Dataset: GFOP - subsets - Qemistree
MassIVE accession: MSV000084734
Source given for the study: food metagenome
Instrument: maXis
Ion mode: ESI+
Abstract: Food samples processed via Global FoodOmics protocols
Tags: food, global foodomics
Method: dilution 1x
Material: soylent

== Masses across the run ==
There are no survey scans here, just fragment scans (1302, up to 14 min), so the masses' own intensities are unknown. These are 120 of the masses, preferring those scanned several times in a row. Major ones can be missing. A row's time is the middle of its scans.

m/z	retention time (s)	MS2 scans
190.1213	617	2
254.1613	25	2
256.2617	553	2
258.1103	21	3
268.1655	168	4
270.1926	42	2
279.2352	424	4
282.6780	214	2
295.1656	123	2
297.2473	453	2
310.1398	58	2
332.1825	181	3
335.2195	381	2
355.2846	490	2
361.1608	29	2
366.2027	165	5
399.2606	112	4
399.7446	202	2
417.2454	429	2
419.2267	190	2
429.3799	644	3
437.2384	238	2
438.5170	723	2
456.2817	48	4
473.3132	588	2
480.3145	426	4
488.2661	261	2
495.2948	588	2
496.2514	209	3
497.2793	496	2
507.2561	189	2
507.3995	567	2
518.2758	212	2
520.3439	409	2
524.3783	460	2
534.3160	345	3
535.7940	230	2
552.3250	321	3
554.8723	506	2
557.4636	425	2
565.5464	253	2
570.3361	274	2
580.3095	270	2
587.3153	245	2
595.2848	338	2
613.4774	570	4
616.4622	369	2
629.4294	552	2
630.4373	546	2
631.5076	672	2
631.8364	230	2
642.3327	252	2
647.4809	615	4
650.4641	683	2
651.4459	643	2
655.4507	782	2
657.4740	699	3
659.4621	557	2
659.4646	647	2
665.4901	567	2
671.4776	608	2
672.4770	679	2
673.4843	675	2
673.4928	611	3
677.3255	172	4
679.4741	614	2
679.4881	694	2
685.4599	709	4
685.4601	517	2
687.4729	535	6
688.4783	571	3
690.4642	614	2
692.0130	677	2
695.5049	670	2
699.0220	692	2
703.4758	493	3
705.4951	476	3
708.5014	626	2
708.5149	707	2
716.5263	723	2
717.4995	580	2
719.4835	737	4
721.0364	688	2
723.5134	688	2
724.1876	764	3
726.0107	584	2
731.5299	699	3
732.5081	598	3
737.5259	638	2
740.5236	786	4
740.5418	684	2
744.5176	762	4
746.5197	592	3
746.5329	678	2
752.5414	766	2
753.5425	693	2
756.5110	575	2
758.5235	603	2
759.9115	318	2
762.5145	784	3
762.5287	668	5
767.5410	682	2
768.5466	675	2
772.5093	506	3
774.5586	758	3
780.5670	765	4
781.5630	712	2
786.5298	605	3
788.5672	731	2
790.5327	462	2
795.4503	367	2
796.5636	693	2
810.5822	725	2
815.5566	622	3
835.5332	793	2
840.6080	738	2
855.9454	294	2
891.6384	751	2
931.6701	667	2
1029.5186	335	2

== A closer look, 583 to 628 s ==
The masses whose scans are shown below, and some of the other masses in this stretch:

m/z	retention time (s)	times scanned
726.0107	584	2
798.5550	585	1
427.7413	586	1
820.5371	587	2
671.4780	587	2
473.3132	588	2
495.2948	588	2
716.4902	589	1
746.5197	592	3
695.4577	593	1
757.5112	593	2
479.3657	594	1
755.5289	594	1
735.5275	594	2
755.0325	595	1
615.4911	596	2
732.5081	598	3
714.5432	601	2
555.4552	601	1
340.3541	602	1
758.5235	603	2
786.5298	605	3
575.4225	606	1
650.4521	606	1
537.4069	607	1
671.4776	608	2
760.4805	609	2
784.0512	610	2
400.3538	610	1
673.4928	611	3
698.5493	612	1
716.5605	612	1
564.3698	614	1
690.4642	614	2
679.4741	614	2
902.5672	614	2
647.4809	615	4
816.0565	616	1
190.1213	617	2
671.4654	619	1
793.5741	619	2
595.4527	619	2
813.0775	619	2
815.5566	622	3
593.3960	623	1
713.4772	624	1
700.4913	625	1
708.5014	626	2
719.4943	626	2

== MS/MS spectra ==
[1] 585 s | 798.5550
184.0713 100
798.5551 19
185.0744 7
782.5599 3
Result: [M+H]+ of PC 36:4;O, C44H80NO9P.
Peaks:
184.0713 C5H15NO4P+

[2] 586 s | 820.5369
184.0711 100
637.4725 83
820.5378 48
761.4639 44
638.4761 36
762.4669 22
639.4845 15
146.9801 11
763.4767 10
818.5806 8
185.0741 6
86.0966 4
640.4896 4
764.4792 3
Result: Elutes with scan 1, and the two masses fit one molecule, C44H80NO9P, as [M+H]+ there and [M+Na]+ here. So this ion is probably C44H80NNaO9P+.

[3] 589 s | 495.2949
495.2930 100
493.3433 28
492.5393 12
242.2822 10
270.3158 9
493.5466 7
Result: Best ion formula, uncertain: C33H39N2O2+. This scan alone may not settle the call.

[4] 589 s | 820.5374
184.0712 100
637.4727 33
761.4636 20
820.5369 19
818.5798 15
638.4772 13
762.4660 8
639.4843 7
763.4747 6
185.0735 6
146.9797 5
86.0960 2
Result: Elutes with scan 1, and together they fit one molecule, C44H80NO9P, as [M+H]+ there and [M+Na]+ here. The ion is then C44H80NNaO9P+.

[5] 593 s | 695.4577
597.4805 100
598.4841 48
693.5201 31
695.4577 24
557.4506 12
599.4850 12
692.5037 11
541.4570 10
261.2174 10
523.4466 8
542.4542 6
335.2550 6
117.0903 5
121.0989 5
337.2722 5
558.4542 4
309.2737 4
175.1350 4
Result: Ion C37H69NaO8P+, likely [M+Na]+ of C37H69O8P; structure open. Class: Glycerophospholipids. This scan alone may not settle the call.
Peaks:
117.0903 C6H13O2+
261.2174 C16H30NaO+
597.4805 C37H66NaO4+
695.4577 precursor

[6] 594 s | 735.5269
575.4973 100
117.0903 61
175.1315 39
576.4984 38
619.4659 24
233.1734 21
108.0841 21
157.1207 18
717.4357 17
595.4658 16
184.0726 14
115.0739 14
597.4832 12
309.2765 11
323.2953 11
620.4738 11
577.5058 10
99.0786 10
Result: Unknown.

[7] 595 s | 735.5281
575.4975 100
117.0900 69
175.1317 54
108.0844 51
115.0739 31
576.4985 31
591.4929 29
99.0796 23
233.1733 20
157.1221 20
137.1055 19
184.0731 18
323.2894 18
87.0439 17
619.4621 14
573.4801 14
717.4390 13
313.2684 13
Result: Mass differences fit C6H10O5 to 573.4801. Small ions: 87.0439 C4H7O2+.

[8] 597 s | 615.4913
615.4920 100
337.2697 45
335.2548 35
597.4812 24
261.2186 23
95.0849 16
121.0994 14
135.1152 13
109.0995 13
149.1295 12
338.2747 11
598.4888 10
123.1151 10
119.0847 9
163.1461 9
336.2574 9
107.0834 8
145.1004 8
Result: Ion formula C39H67O5+; adduct and structure open. Class: Glycerolipids.
Peaks:
95.0849 C7H11+
109.0995 C8H13+
119.0847 C9H11+
121.0994 C9H13+
123.1151 C9H15+
135.1152 C10H15+
145.1004 C11H13+
261.2186 C18H29O+
335.2548 C21H35O3+
597.4812 C39H65O4+
615.4920 precursor

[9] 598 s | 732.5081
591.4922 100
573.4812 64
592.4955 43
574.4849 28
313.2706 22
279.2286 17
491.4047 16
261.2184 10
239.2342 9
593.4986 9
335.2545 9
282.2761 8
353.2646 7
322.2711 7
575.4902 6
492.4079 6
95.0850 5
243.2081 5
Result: Mass differences fit C2H8NO4P to 591.4922. Tentative formulas, best first: C42H70NO9+ 0.26.

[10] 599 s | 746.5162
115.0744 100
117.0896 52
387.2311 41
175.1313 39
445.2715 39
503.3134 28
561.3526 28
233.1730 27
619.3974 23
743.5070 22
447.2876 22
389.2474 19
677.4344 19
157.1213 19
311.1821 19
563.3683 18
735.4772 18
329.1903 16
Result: Tentative formulas, best first: C43H73NO7P+ 0.19.

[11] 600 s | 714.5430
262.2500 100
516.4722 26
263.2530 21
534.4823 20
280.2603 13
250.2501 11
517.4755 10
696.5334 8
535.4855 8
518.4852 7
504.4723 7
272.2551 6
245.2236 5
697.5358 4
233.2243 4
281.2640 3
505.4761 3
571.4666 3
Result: A weak lead: HexCer 34:2;O3, C40H75NO9, [M+H]+.
Peaks:
245.2236 C18H29+
250.2501 C17H32N+
262.2500 C18H32N+
280.2603 C18H34NO+
504.4723 C33H62NO2+
516.4722 C34H62NO2+
696.5334 C40H74NO8+

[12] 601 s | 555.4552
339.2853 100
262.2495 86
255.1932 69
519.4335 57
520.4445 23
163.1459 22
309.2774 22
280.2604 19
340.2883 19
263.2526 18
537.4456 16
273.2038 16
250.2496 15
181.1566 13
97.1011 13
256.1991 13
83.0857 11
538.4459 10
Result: Mass differences fit H2O to 537.4456, 2 H2O to 519.4335. Small ions: 97.1011 C7H13+, 83.0857 C6H11+.

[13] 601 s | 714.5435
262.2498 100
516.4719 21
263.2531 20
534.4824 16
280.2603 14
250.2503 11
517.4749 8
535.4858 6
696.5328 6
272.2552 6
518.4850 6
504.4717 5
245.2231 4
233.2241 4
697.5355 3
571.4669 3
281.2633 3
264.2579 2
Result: Ion formula C40H76NO9+; adduct and structure open. Some main peaks are unassigned, so the spectrum may be mixed.

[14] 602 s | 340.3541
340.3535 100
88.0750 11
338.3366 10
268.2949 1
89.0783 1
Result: Ion formula C22H46NO+; adduct and structure open. This scan alone may not settle the call.

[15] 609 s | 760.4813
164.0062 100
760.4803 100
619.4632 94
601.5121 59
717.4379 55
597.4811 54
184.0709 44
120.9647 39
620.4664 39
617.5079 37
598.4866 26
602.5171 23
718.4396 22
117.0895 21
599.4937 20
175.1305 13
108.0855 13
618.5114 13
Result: Best ion formula, uncertain: C41H72NNaO8P+. Another ion of the same compound would help confirm this.
Peaks:
117.0895 C6H13O2+
760.4803 precursor

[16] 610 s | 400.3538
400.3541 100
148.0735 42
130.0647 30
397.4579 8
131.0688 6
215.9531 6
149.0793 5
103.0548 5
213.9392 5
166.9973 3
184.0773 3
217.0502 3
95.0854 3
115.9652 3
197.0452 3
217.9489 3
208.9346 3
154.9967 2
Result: Best ion formula, uncertain: C27H46NO+.

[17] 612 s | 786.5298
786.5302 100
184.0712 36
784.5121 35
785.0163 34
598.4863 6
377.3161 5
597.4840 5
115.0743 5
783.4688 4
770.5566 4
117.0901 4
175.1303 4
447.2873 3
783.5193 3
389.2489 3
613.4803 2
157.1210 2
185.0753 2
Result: Best ion formula, uncertain: C42H77NO10P+.

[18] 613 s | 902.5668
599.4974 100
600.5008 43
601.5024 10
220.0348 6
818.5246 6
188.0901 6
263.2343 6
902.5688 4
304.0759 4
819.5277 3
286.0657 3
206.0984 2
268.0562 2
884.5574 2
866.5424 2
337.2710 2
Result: Ion C47H85NO13P+, likely [M+H]+ of C47H84NO13P; structure open.
Peaks:
188.0901 C8H14NO4+
263.2343 C18H31O+
902.5688 precursor
Ranked candidates for C47H84NO13P [M+H]+:
CCCCCC=CCC=CCCCCCCCC(=O)OCC(COP(=O)(O)OCCNCC1(O)OCC(O)C(O)C1O)OC(=O)CCCCCCCC=CCC=CCCCCC (in silico) (22%)
none of these (78%)

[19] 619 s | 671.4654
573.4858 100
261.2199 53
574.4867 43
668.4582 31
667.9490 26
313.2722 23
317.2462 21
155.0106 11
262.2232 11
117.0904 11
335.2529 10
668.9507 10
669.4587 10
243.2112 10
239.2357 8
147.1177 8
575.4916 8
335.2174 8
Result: Ion C37H68O8P+, likely [M+H]+ of C37H67O8P; structure open.
Peaks:
117.0904 C6H13O2+
147.1177 C11H15+
155.0106 C3H8O5P+
239.2357 C16H31O+
243.2112 C18H27+
261.2199 C18H29O+
313.2722 C19H37O3+
317.2462 C21H33O2+
573.4858 C37H65O4+

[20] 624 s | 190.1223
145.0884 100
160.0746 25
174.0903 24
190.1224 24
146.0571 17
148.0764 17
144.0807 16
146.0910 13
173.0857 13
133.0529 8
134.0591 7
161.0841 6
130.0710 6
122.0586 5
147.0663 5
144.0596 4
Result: Mass differences fit C3H6 to 148.0764, C2H6O to 144.0807. Tentative formulas, best first: C12H16NO+ 0.86. Top candidate: [M+H]+ of C12H15NO. Assuming C12H16NO+: peaks explained: 174.0903 C11H12NO+, 160.0746 C10H10NO+, 148.0764 C9H10NO+, 144.0807 C10H10N+, 134.0591 C8H8NO+, 122.0586 C7H8NO+.

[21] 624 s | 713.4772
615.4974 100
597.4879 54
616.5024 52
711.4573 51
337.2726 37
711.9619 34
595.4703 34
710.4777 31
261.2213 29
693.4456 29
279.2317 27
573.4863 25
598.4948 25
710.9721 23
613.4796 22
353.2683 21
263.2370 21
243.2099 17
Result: A weak lead: PA 36:4;O, C39H69O9P, [M+H]+.
Peaks:
243.2099 C18H27+
261.2213 C18H29O+
263.2370 C18H31O+
279.2317 C18H31O2+
337.2726 C21H37O3+
353.2683 C21H37O4+
613.4796 C39H65O5+
615.4974 C39H67O5+

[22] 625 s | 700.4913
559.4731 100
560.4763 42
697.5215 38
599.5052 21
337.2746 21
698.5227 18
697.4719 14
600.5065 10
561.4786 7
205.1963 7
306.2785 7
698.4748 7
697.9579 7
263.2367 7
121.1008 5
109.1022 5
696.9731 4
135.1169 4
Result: Fragments are those of a phosphatidylethanolamine. Mass fits PE 33:3, C38H70NO8P, as [M+H]+.
Peaks:
109.1022 C8H13+
121.1008 C9H13+
135.1169 C10H15+
205.1963 C15H25+
263.2367 C18H31O+
306.2785 C20H36NO+
337.2746 C21H37O3+
559.4731 C36H63O4+

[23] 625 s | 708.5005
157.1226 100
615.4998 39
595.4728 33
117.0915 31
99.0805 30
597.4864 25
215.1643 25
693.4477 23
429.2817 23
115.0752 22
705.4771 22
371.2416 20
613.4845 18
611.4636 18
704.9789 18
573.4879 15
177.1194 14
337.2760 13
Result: A weak lead: LPC 32:6, C40H70NO7P, [M+H]+. This scan alone may not settle the call.
Peaks:
99.0805 C6H11O+
115.0752 C6H11O2+
117.0915 C6H13O2+
157.1226 C9H17O2+
215.1643 C12H23O3+
337.2760 C21H37O3+
573.4879 C37H65O4+

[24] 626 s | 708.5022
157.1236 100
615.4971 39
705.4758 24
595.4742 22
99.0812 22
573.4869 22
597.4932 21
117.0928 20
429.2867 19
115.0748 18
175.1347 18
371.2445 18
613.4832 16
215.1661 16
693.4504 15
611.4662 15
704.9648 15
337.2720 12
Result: Best ion formula, uncertain: C40H71NO7P+. This scan alone may not settle the call.
Peaks:
99.0812 C6H11O+
115.0748 C6H11O2+
117.0928 C6H13O2+
157.1236 C9H17O2+
175.1347 C9H19O3+
215.1661 C12H23O3+
337.2720 C21H37O3+
573.4869 C37H65O4+
597.4932 C39H65O4+

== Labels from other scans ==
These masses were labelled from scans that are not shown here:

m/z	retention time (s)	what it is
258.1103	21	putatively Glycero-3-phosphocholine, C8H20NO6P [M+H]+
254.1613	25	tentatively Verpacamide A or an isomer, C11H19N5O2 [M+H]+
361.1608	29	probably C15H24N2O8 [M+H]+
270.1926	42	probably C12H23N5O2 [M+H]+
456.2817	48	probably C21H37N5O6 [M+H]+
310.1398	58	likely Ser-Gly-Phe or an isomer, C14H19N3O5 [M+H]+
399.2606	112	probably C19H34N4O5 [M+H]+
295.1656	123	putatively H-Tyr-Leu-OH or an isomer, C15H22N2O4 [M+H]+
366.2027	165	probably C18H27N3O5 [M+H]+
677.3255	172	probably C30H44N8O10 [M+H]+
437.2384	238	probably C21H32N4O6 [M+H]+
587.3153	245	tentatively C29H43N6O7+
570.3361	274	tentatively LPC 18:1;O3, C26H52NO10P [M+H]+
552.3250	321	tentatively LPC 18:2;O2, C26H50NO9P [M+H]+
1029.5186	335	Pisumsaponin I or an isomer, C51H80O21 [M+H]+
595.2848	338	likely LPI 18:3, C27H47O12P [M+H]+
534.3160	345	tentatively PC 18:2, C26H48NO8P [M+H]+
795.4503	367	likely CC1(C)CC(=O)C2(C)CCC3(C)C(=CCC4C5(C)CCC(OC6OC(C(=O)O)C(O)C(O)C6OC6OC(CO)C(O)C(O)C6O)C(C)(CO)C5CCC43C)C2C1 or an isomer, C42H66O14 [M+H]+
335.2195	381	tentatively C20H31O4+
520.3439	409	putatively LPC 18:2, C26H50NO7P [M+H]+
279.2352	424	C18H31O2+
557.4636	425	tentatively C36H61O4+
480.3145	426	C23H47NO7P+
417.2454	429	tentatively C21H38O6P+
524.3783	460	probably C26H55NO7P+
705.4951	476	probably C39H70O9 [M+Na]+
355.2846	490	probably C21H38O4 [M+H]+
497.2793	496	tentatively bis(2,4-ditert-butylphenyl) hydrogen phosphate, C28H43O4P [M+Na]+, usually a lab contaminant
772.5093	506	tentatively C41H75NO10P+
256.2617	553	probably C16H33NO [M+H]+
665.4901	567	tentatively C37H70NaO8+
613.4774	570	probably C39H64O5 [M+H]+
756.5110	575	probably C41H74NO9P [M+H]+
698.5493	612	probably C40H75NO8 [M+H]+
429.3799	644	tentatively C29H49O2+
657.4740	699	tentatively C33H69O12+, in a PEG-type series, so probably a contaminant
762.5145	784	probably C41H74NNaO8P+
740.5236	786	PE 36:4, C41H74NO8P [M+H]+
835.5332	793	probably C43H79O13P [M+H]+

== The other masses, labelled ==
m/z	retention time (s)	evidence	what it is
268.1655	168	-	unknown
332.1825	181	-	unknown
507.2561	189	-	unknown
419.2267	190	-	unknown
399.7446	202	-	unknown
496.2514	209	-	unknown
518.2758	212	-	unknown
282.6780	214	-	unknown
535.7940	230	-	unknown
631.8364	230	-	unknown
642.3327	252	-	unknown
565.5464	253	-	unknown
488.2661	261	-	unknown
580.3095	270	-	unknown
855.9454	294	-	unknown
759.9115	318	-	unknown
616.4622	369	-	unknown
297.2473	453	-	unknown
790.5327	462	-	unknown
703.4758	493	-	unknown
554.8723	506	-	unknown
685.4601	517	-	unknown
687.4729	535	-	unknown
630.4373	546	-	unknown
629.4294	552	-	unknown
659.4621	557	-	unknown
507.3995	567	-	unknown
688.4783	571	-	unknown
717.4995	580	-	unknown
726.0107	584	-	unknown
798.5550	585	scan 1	PC 36:4;O, C44H80NO9P [M+H]+
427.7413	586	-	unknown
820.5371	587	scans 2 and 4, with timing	probably [M+Na]+ of the molecule that gives 798.5550 (PC 36:4;O)
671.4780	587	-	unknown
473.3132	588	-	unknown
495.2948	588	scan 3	tentatively C33H39N2O2+
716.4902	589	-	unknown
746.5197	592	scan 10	unknown
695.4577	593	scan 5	probably C37H69O8P [M+Na]+
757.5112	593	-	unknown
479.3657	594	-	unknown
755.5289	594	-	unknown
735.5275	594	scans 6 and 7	unknown
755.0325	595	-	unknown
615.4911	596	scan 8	C39H67O5+
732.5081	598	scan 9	unknown
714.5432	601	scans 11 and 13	tentatively HexCer 34:2;O3, C40H75NO9 [M+H]+
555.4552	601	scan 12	unknown
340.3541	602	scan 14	probably C22H46NO+
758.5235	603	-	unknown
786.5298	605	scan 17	tentatively C42H77NO10P+
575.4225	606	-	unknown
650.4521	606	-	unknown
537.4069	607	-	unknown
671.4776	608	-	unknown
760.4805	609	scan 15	tentatively C41H72NNaO8P+
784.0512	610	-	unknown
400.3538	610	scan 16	tentatively C27H46NO+
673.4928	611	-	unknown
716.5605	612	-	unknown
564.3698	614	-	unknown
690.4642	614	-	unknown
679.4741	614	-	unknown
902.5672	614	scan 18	probably C47H84NO13P [M+H]+
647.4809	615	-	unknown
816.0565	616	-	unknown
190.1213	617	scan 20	unknown
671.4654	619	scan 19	probably C37H67O8P [M+H]+
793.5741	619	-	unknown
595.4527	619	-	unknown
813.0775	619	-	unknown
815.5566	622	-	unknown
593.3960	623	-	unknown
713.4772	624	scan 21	tentatively PA 36:4;O, C39H69O9P [M+H]+
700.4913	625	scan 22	PE 33:3, C38H70NO8P [M+H]+
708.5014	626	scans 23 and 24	tentatively LPC 32:6, C40H70NO7P [M+H]+
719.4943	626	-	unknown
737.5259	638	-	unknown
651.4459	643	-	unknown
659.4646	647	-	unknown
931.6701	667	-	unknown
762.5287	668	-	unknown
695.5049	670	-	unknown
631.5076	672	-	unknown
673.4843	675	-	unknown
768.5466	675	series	probably an ethoxylated polymer, in a series 44.026 Da apart in neutral mass
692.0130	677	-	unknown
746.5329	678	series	probably an ethoxylated polymer, in a series 44.026 Da apart in neutral mass
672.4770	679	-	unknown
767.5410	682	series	probably an ethoxylated polymer, in a series 44.026 Da apart in neutral mass
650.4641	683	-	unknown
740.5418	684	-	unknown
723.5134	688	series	probably an ethoxylated polymer, in a series 44.026 Da apart in neutral mass
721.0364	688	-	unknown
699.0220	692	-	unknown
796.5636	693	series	probably an ethoxylated polymer, in a series 44.026 Da apart in neutral mass
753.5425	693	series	probably an ethoxylated polymer, in a series 44.026 Da apart in neutral mass
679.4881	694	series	probably an ethoxylated polymer, in a series 44.026 Da apart in neutral mass
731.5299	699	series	probably an ethoxylated polymer, in a series 44.026 Da apart in neutral mass
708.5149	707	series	probably an ethoxylated polymer, in a series 44.026 Da apart in neutral mass
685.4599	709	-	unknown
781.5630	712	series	probably an ethoxylated polymer, in a series 44.026 Da apart in neutral mass
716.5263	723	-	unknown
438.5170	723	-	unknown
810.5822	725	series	probably an ethoxylated polymer, in a series 44.026 Da apart in neutral mass
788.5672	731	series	probably an ethoxylated polymer, in a series 44.026 Da apart in neutral mass
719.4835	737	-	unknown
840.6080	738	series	probably an ethoxylated polymer, in a series 44.026 Da apart in neutral mass
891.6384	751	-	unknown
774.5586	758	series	probably an ethoxylated polymer, in a series 44.026 Da apart in neutral mass
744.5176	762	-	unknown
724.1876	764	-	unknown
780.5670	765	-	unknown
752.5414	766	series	probably an ethoxylated polymer, in a series 44.026 Da apart in neutral mass
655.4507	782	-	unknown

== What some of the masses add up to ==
- At 585 s, 2 masses probably come from one molecule, PC 36:4;O (C44H80NO9P): 798.5550 [M+H]+ and 820.5371 [M+Na]+.